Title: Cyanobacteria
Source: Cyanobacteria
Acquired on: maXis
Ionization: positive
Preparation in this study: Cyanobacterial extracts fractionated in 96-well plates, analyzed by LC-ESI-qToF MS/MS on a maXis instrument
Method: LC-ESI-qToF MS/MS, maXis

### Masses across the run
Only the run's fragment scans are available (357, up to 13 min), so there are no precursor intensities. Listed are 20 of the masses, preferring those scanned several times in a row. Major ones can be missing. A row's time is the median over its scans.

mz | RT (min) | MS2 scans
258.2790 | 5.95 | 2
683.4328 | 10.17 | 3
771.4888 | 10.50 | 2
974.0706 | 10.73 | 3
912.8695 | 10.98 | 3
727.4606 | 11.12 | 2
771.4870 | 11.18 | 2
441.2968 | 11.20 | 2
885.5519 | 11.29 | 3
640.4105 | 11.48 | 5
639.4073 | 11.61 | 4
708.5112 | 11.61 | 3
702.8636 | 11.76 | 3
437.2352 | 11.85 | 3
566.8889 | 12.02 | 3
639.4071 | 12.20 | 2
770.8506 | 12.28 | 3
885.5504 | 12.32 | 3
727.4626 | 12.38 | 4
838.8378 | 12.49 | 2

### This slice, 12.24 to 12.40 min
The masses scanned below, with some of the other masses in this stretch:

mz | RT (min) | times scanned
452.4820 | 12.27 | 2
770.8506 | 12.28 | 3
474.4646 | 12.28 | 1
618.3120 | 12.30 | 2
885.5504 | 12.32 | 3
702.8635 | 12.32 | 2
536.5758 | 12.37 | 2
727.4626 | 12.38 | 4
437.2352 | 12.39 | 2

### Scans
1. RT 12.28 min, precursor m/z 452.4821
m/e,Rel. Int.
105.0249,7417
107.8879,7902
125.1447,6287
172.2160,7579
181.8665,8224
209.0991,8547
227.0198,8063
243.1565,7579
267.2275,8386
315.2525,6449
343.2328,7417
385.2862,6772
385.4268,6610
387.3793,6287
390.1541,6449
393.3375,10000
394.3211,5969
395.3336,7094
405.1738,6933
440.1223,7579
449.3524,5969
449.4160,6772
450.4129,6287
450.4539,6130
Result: Ion formula probably C30H62NO+. This scan alone may not settle the call. Some main peaks are unassigned, so the spectrum may be mixed.

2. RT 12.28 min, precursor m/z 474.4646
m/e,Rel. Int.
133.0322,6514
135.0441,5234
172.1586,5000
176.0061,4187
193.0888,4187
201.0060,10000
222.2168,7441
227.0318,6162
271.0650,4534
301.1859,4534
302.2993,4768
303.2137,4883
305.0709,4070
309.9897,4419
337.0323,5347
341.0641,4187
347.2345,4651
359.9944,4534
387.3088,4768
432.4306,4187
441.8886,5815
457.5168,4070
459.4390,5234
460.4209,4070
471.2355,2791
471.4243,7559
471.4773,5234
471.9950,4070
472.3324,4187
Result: Ion formula probably C30H61NNaO+. This ion alone may not settle the call. Some main peaks are unassigned, so the spectrum may be mixed.

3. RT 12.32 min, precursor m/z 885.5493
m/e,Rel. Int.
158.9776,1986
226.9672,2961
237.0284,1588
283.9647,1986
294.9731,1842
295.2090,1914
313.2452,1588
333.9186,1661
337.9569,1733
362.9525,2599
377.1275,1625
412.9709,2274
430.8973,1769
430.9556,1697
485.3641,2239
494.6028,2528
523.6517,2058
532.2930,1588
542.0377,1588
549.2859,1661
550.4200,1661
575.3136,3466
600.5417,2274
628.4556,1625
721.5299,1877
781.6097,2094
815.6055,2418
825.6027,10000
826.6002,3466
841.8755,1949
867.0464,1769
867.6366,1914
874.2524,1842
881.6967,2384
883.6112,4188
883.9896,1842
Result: Ion formula probably C55H73N4O6+. This ion alone may not settle the call.

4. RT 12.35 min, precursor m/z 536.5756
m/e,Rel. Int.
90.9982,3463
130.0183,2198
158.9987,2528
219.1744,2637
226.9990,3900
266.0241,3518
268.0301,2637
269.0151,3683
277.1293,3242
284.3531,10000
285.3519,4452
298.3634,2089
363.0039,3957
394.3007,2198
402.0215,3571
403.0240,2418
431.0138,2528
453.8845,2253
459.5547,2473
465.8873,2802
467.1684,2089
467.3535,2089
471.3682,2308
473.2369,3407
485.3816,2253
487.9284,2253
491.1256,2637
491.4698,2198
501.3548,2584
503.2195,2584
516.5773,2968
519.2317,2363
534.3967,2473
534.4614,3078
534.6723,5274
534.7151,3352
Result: Ion formula probably C36H74NO+. This scan alone may not settle the call.

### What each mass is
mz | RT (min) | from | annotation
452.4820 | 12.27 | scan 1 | tentatively C30H62NO+ (the spectrum may be mixed)
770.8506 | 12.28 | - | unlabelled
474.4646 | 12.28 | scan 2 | tentatively C30H61NNaO+ (the spectrum may be mixed)
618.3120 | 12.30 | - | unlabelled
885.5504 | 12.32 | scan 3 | tentatively C55H73N4O6+
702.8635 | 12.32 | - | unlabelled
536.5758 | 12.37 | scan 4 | tentatively C36H74NO+
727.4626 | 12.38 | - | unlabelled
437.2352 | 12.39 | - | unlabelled